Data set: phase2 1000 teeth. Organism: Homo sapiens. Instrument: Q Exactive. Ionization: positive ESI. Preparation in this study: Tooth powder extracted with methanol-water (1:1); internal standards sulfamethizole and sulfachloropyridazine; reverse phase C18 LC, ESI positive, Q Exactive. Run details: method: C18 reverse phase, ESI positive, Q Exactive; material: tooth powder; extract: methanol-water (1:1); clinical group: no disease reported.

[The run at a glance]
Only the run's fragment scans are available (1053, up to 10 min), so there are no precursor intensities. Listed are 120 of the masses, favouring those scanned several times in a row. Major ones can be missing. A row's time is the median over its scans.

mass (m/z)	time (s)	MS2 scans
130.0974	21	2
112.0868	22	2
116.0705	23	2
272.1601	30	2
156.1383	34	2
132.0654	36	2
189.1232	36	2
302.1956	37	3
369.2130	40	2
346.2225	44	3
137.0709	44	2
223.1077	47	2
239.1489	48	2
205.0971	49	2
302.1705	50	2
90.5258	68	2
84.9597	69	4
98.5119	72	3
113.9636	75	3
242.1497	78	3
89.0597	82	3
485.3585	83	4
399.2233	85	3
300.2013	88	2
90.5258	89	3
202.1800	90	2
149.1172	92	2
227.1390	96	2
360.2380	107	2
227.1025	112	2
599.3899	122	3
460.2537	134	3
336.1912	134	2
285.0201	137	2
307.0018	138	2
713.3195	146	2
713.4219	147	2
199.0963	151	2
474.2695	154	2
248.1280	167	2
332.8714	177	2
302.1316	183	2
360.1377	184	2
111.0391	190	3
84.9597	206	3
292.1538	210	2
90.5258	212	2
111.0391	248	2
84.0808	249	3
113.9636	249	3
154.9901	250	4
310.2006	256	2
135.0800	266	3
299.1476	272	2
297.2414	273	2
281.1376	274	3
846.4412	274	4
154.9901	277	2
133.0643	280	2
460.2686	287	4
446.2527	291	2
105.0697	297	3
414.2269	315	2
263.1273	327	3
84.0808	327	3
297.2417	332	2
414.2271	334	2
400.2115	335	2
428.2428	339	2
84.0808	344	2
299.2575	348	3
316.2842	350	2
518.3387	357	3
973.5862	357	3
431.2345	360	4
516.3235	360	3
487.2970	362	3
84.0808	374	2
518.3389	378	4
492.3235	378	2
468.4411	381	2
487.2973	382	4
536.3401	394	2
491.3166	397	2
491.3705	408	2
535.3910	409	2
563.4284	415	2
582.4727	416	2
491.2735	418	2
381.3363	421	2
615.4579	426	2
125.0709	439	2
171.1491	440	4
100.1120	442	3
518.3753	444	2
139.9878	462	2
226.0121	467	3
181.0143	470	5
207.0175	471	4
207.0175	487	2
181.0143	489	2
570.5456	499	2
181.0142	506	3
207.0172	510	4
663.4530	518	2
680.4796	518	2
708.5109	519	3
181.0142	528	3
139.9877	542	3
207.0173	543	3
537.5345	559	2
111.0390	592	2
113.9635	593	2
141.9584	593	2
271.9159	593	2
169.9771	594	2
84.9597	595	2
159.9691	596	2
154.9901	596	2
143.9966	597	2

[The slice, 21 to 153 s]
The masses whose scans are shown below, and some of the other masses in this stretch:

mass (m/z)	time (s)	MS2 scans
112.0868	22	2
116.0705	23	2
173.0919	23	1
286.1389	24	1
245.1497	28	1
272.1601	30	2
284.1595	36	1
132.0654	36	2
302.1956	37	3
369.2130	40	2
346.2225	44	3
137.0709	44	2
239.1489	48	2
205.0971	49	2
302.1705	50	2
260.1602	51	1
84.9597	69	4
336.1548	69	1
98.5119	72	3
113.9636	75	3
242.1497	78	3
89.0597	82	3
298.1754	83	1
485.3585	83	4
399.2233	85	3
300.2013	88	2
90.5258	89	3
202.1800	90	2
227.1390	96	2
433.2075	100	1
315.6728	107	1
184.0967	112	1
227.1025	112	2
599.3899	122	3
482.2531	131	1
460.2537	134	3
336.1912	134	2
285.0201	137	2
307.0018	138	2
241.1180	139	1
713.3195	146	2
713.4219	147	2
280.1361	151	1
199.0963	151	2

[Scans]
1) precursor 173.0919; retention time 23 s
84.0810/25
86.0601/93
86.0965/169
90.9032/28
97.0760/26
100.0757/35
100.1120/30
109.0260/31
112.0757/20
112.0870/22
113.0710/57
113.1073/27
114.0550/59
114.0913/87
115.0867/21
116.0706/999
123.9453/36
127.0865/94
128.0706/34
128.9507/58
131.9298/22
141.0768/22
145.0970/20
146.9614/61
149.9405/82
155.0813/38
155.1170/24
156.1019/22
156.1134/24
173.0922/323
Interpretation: Ion formula C7H13N2O3+; adduct and structure open. Class: Carboxylic acids and derivatives. Possibly formed in the source.
Peak assignments:
  m/z 86.0601 C4H8NO+ (loss of C3H5NO2)
  m/z 86.0965 C5H12N+ (loss of C2HNO3)
  m/z 113.0710 C5H9N2O+ (loss of C2H4O2)
  m/z 114.0550 C5H8NO2+ (loss of C2H5NO)
  m/z 114.0913 C6H12NO+ (loss of CHNO2)
  m/z 116.0706 C5H10NO2+ (loss of C2H3NO)
  m/z 127.0865 C6H11N2O+ (loss of CH2O2)
  m/z 173.0922 C7H13N2O3+ precursor

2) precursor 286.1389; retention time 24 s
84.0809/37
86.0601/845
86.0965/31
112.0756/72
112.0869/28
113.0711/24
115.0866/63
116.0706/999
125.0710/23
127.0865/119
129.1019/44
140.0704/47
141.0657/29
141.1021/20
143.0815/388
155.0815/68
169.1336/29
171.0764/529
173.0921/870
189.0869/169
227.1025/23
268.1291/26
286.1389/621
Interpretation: Ion formula C12H20N3O5+; adduct and structure open. Class: Carboxylic acids and derivatives.
Peak assignments:
  m/z 86.0601 C4H8NO+
  m/z 112.0756 C6H10NO+
  m/z 115.0866 C5H11N2O+
  m/z 116.0706 C5H10NO2+
  m/z 127.0865 C6H11N2O+
  m/z 129.1019 C6H13N2O+
  m/z 140.0704 C7H10NO2+
  m/z 143.0815 C6H11N2O2+
  m/z 155.0815 C7H11N2O2+
  m/z 171.0764 C7H11N2O3+
  m/z 173.0921 C7H13N2O3+
  m/z 189.0869 C7H13N2O4+ (loss of C5H7NO)
  m/z 286.1389 C12H20N3O5+ precursor

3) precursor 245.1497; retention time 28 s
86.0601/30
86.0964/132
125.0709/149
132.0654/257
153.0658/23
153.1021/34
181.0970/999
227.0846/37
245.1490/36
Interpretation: C11H21N2O4+; most likely C11H20N2O4 as [M+H]+. No structure assigned. Class: Carboxylic acids and derivatives.
Structure candidates for C11H20N2O4 [M+H]+, most likely first:
  CC(C)CC(N)C(=O)N1CC(O)CC1C(=O)O: 0.10
  isoleucyl-hydroxyproline, CCC(C)C(N)C(=O)N1CC(O)CC1C(=O)O: 0.07
  none of these: 0.83
Peak assignments:
  m/z 86.0964 C5H12N+
  m/z 125.0709 C6H9N2O+
  m/z 132.0654 C5H10NO3+
  m/z 181.0970 C9H13N2O2+
  m/z 245.1490 C11H21N2O4+ precursor

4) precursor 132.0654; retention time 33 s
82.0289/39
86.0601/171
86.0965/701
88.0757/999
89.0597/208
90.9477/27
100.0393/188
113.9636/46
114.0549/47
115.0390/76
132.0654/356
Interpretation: Ion formula C5H10NO3+; adduct and structure open.
Peak assignments:
  m/z 86.0601 C4H8NO+ (loss of CH2O2)
  m/z 88.0757 C4H10NO+ (loss of CO2)
  m/z 89.0597 C4H9O2+ (loss of HNCO)
  m/z 100.0393 C4H6NO2+ (loss of CH4O)
  m/z 114.0549 C5H8NO2+ (loss of H2O)
  m/z 115.0390 C5H7O3+ (loss of NH3)
  m/z 132.0654 C5H10NO3+ precursor

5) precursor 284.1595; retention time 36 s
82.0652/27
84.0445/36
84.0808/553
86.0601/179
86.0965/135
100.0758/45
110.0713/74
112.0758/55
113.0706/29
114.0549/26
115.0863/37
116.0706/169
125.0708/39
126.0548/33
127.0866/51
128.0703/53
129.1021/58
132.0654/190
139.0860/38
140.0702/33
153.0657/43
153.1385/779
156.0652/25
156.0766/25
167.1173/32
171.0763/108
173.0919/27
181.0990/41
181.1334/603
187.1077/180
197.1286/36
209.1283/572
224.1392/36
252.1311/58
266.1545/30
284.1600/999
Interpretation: Best ion formula, uncertain: C13H22N3O4+.
Peak assignments:
  m/z 84.0445 C4H6NO+
  m/z 84.0808 C5H10N+
  m/z 86.0601 C4H8NO+
  m/z 86.0965 C5H12N+
  m/z 100.0758 C5H10NO+
  m/z 110.0713 C5H8N3+
  m/z 112.0758 C6H10NO+
  m/z 115.0863 C5H11N2O+
  m/z 116.0706 C5H10NO2+
  m/z 125.0708 C6H9N2O+
  m/z 126.0548 C6H8NO2+
  m/z 127.0866 C6H11N2O+
  m/z 128.0703 C6H10NO2+
  m/z 129.1021 C6H13N2O+
  m/z 132.0654 C5H10NO3+
  m/z 139.0860 C7H11N2O+
  m/z 140.0702 C7H10NO2+
  m/z 153.0657 C7H9N2O2+
  m/z 153.1385 C9H17N2+
  m/z 167.1173 C9H15N2O+
  m/z 171.0763 C7H11N2O3+
  m/z 181.1334 C10H17N2O+
  m/z 187.1077 C8H15N2O3+ (loss of C5H7NO)
  m/z 197.1286 C10H17N2O2+ (loss of C3H5NO2)
  m/z 209.1283 C11H17N2O2+ (loss of C2H5NO2)
  m/z 224.1392 C11H18N3O2+ (loss of C2H4O2)
  m/z 284.1600 C13H22N3O4+ precursor

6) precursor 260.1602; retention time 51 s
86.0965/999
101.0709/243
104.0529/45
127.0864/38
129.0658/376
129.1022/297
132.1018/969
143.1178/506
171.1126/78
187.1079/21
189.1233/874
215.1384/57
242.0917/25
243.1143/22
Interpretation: C11H22N3O4+; most likely C11H21N3O4 as [M+H]+. No structure assigned. Class: Polypeptides.
Structure candidates for C11H21N3O4 [M+H]+, most likely first:
  Ala-Gly-Leu, CC(C)CC(NC(=O)CNC(=O)C(C)N)C(=O)O: 0.45
  Ala-Gly-Ile, CCC(C)C(NC(=O)CNC(=O)C(C)N)C(=O)O: 0.07
  none of these: 0.48
Peak assignments:
  m/z 86.0965 C5H12N+
  m/z 101.0709 C4H9N2O+
  m/z 129.0658 C5H9N2O2+
  m/z 129.1022 C6H13N2O+
  m/z 132.1018 C6H14NO2+
  m/z 143.1178 C7H15N2O+
  m/z 171.1126 C8H15N2O2+ (loss of C3H7NO2)
  m/z 189.1233 C8H17N2O3+ (loss of C3H5NO)
  m/z 215.1384 C10H19N2O3+ (loss of CH3NO)

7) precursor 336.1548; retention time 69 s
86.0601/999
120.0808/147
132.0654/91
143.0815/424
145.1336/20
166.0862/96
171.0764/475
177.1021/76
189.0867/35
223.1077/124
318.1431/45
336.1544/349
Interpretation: C16H22N3O5+; most likely C16H21N3O5 as [M+H]+. No structure assigned. Class: Carboxylic acids and derivatives.
Structure candidates for C16H21N3O5 [M+H]+, most likely first:
  O=C(CNC(=O)C1CC(O)CN1)NC(Cc1ccccc1)C(=O)O (in silico): 0.22
  none of these: 0.78
Peak assignments:
  m/z 86.0601 C4H8NO+
  m/z 120.0808 C8H10N+
  m/z 132.0654 C5H10NO3+
  m/z 143.0815 C6H11N2O2+
  m/z 166.0862 C9H12NO2+
  m/z 171.0764 C7H11N2O3+
  m/z 177.1021 C10H13N2O+
  m/z 223.1077 C11H15N2O3+
  m/z 336.1544 C16H22N3O5+ precursor

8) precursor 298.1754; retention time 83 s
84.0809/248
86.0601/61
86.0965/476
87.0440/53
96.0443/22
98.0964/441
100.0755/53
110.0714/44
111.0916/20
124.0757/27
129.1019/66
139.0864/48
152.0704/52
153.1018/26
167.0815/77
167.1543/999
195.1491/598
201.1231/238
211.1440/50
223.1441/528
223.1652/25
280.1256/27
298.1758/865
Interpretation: Best ion formula, uncertain: C14H24N3O4+.
Peak assignments:
  m/z 84.0809 C5H10N+
  m/z 86.0601 C4H8NO+
  m/z 86.0965 C5H12N+
  m/z 87.0440 C4H7O2+
  m/z 98.0964 C6H12N+
  m/z 100.0755 C5H10NO+
  m/z 110.0714 C5H8N3+
  m/z 129.1019 C6H13N2O+
  m/z 139.0864 C7H11N2O+
  m/z 152.0704 C8H10NO2+
  m/z 167.0815 C8H11N2O2+
  m/z 167.1543 C10H19N2+
  m/z 195.1491 C11H19N2O+
  m/z 201.1231 C9H17N2O3+ (loss of C5H7NO)
  m/z 211.1440 C11H19N2O2+ (loss of C3H5NO2)
  m/z 223.1441 C12H19N2O2+ (loss of C2H5NO2)
  m/z 298.1758 C14H24N3O4+ precursor

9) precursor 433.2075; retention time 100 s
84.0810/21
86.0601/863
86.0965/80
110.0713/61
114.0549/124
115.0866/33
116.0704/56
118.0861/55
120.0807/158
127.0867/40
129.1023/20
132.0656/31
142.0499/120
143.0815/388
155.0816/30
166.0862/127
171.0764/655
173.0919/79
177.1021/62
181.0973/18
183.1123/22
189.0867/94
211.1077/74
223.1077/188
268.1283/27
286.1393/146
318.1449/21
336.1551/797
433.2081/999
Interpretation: C21H29N4O6+; most likely C21H28N4O6 as [M+H]+. No structure assigned.
Structure candidates for C21H28N4O6 [M+H]+, most likely first:
  O=C(CNC(=O)C1CC(O)CN1C(=O)C1CCCN1)NC(Cc1ccccc1)C(=O)O (in silico): 0.21
  none of these: 0.79
Peak assignments:
  m/z 86.0601 C4H8NO+
  m/z 86.0965 C5H12N+
  m/z 110.0713 C5H8N3+
  m/z 114.0549 C5H8NO2+
  m/z 116.0704 C5H10NO2+
  m/z 118.0861 C5H12NO2+
  m/z 120.0807 C8H10N+
  m/z 127.0867 C6H11N2O+
  m/z 142.0499 C6H8NO3+
  m/z 143.0815 C6H11N2O2+
  m/z 166.0862 C9H12NO2+
  m/z 171.0764 C7H11N2O3+
  m/z 173.0919 C7H13N2O3+
  m/z 177.1021 C10H13N2O+
  m/z 189.0867 C7H13N2O4+
  m/z 211.1077 C10H15N2O3+
  m/z 223.1077 C11H15N2O3+
  m/z 286.1393 C12H20N3O5+
  m/z 336.1551 C16H22N3O5+ (loss of C5H7NO)
  m/z 433.2081 C21H29N4O6+ precursor

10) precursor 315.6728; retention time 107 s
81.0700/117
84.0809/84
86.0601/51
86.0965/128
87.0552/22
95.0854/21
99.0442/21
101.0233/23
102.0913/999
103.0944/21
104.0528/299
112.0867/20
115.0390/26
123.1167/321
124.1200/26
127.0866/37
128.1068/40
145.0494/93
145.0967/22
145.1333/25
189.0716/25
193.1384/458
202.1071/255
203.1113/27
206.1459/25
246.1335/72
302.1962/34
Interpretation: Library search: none. No formula scored well. Fragments with one fitting formula: 102.0913 C5H12NO+, 86.0965 C5H12N+, 86.0601 C4H8NO+, 84.0809 C5H10N+, 81.0700 C6H9+.

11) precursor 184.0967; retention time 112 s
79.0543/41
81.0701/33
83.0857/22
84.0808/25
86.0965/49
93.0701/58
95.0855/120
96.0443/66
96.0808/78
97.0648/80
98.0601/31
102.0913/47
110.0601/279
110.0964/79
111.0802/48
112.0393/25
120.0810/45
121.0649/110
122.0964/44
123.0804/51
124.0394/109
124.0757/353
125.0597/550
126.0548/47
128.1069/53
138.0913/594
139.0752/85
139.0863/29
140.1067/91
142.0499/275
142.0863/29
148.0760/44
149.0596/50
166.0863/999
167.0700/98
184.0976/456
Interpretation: Ion formula C9H14NO3+; adduct and structure open.
Peak assignments:
  m/z 79.0543 C6H7+
  m/z 86.0965 C5H12N+ (loss of C4H2O3)
  m/z 93.0701 C7H9+ (loss of C2H5NO3)
  m/z 95.0855 C7H11+ (loss of C2H3NO3)
  m/z 96.0443 C5H6NO+ (loss of C4H8O2)
  m/z 96.0808 C6H10N+ (loss of C3H4O3)
  m/z 97.0648 C6H9O+ (loss of C3H5NO2)
  m/z 102.0913 C5H12NO+ (loss of C4H2O2)
  m/z 110.0601 C6H8NO+ (loss of C3H6O2)
  m/z 110.0964 C7H12N+ (loss of C2H2O3)
  m/z 111.0802 C7H11O+ (loss of C2H3NO2)
  m/z 120.0810 C8H10N+ (loss of CH2O2 + H2O)
  m/z 121.0649 C8H9O+ (loss of CH5NO2)
  m/z 122.0964 C8H12N+ (loss of CH2O3)
  m/z 123.0804 C8H11O+ (loss of CH3NO2)
  m/z 124.0394 C6H6NO2+ (loss of C3H8O)
  m/z 124.0757 C7H10NO+ (loss of C2H4O2)
  m/z 125.0597 C7H9O2+ (loss of C2H5NO)
  m/z 126.0548 C6H8NO2+ (loss of C3H6O)
  m/z 128.1069 C7H14NO+ (loss of C2O2)
  m/z 138.0913 C8H12NO+ (loss of CH2O2)
  m/z 139.0752 C8H11O2+ (loss of CH3NO)
  m/z 140.1067 C8H14NO+ (loss of CO2)
  m/z 142.0499 C6H8NO3+ (loss of C3H6)
  m/z 148.0760 C9H10NO+ (loss of 2 H2O)
  m/z 149.0596 C9H9O2+ (loss of H2O + NH3)
  m/z 166.0863 C9H12NO2+ (loss of H2O)
  m/z 167.0700 C9H11O3+ (loss of NH3)
  m/z 184.0976 C9H14NO3+ precursor

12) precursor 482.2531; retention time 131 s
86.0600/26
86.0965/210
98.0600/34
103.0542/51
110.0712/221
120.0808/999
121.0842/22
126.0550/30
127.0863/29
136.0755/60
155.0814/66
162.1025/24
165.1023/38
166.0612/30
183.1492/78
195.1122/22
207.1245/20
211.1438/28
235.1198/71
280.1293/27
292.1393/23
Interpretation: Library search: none. No formula scored well. Fragments with one fitting formula: 120.0808 C8H10N+, 110.0712 C5H8N3+, 103.0542 C8H7+, 86.0965 C5H12N+.

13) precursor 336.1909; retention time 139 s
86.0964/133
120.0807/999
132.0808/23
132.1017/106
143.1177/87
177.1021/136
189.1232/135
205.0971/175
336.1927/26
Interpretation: C17H26N3O4+; most likely C17H25N3O4 as [M+H]+. No structure assigned.
Structure candidates for C17H25N3O4 [M+H]+, most likely first:
  Gly-Phe-Leu, CC(C)CC(NC(=O)C(Cc1ccccc1)NC(=O)CN)C(=O)O: 0.20
  Gly-Phe-Ile, CCC(C)C(NC(=O)C(Cc1ccccc1)NC(=O)CN)C(=O)O: 0.06
  Phe-Gly-Leu, CC(C)CC(NC(=O)CNC(=O)C(N)Cc1ccccc1)C(=O)O: 0.03
  none of these: 0.71
Peak assignments:
  m/z 86.0964 C5H12N+
  m/z 120.0807 C8H10N+
  m/z 132.1017 C6H14NO2+
  m/z 143.1177 C7H15N2O+
  m/z 177.1021 C10H13N2O+
  m/z 189.1232 C8H17N2O3+
  m/z 205.0971 C11H13N2O2+
  m/z 336.1927 C17H26N3O4+ precursor

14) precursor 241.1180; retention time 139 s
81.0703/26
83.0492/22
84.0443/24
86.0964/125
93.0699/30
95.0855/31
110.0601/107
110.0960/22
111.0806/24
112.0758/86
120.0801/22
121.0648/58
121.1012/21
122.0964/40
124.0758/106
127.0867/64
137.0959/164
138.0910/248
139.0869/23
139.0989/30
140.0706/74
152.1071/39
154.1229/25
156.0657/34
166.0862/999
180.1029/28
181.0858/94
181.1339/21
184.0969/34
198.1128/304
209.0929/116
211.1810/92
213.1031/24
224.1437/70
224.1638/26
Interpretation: C11H17N2O4+; most likely C11H16N2O4 as [M+H]+. No structure assigned.
Peak assignments:
  m/z 86.0964 C5H12N+
  m/z 110.0601 C6H8NO+
  m/z 112.0758 C6H10NO+
  m/z 121.0648 C8H9O+
  m/z 124.0758 C7H10NO+
  m/z 127.0867 C6H11N2O+
  m/z 137.0959 C9H13O+
  m/z 138.0910 C8H12NO+
  m/z 140.0706 C7H10NO2+
  m/z 166.0862 C9H12NO2+ (loss of C2H5NO2)
  m/z 181.0858 C10H13O3+ (loss of CH4N2O)
  m/z 198.1128 C10H16NO3+ (loss of HNCO)
  m/z 209.0929 C10H13N2O3+ (loss of CH4O)

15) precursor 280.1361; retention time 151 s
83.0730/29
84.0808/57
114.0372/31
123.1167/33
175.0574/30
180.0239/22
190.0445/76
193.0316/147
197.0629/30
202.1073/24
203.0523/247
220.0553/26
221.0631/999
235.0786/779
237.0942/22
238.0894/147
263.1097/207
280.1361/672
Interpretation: Formula C15H21NO2S ([M+H]+), rings plus double bonds: 6. No structure assigned.
Peak assignments:
  m/z 84.0808 C5H10N+
  m/z 193.0316 C10H9O2S+ (loss of C5H13N)
  m/z 203.0523 C12H11OS+
  m/z 221.0631 C12H13O2S+ (loss of C3H9N)
  m/z 235.0786 C13H15O2S+ (loss of C2H7N)
  m/z 238.0894 C12H16NO2S+ (loss of C3H6)
  m/z 263.1097 C15H19O2S+ (loss of NH3)
  m/z 280.1361 C15H22NO2S+ precursor

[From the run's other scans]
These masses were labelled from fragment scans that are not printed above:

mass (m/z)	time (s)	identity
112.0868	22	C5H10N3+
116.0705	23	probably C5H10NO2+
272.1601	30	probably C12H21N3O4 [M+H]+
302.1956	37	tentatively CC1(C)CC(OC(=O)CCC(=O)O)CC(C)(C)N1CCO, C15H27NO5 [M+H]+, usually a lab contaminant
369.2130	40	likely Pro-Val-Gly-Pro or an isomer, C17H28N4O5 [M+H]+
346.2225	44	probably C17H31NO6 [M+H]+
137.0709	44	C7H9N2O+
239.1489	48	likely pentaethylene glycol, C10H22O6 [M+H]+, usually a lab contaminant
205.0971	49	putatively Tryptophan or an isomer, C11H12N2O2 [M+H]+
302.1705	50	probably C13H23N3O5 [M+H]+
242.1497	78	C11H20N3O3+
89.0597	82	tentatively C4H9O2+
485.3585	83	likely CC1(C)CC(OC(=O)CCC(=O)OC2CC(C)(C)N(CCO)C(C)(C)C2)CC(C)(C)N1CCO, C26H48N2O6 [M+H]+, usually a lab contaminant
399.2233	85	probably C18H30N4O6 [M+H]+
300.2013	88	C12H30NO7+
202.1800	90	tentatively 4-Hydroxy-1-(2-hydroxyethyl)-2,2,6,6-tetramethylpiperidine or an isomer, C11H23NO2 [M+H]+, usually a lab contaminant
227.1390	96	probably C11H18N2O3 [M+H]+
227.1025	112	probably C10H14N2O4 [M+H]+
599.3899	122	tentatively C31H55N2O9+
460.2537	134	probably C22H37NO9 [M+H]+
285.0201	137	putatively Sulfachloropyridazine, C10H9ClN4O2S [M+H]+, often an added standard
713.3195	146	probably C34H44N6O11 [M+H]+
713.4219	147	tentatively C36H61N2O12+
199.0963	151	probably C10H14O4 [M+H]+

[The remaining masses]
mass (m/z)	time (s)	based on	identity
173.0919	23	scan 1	C7H13N2O3+
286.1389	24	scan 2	C12H20N3O5+
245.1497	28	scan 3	probably C11H20N2O4 [M+H]+
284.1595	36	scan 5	tentatively C13H22N3O4+
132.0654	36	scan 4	C5H10NO3+
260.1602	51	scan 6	probably C11H21N3O4 [M+H]+
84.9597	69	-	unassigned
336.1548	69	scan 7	probably C16H21N3O5 [M+H]+
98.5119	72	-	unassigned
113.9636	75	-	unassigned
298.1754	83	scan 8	tentatively C14H24N3O4+
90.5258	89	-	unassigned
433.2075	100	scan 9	probably C21H28N4O6 [M+H]+
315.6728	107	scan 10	unassigned
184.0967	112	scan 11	C9H14NO3+
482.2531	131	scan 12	unassigned
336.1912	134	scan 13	probably C17H25N3O4 [M+H]+
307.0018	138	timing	probably [M+Na]+ of the molecule that gives 285.0201 (putatively Sulfachloropyridazine), often an added standard
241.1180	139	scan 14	probably C11H16N2O4 [M+H]+
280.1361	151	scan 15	probably C15H21NO2S [M+H]+

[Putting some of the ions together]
- At 137 s, 2 masses probably come from one molecule, putatively Sulfachloropyridazine (C10H9ClN4O2S), often an added standard: 285.0201 [M+H]+ and 307.0018 [M+Na]+.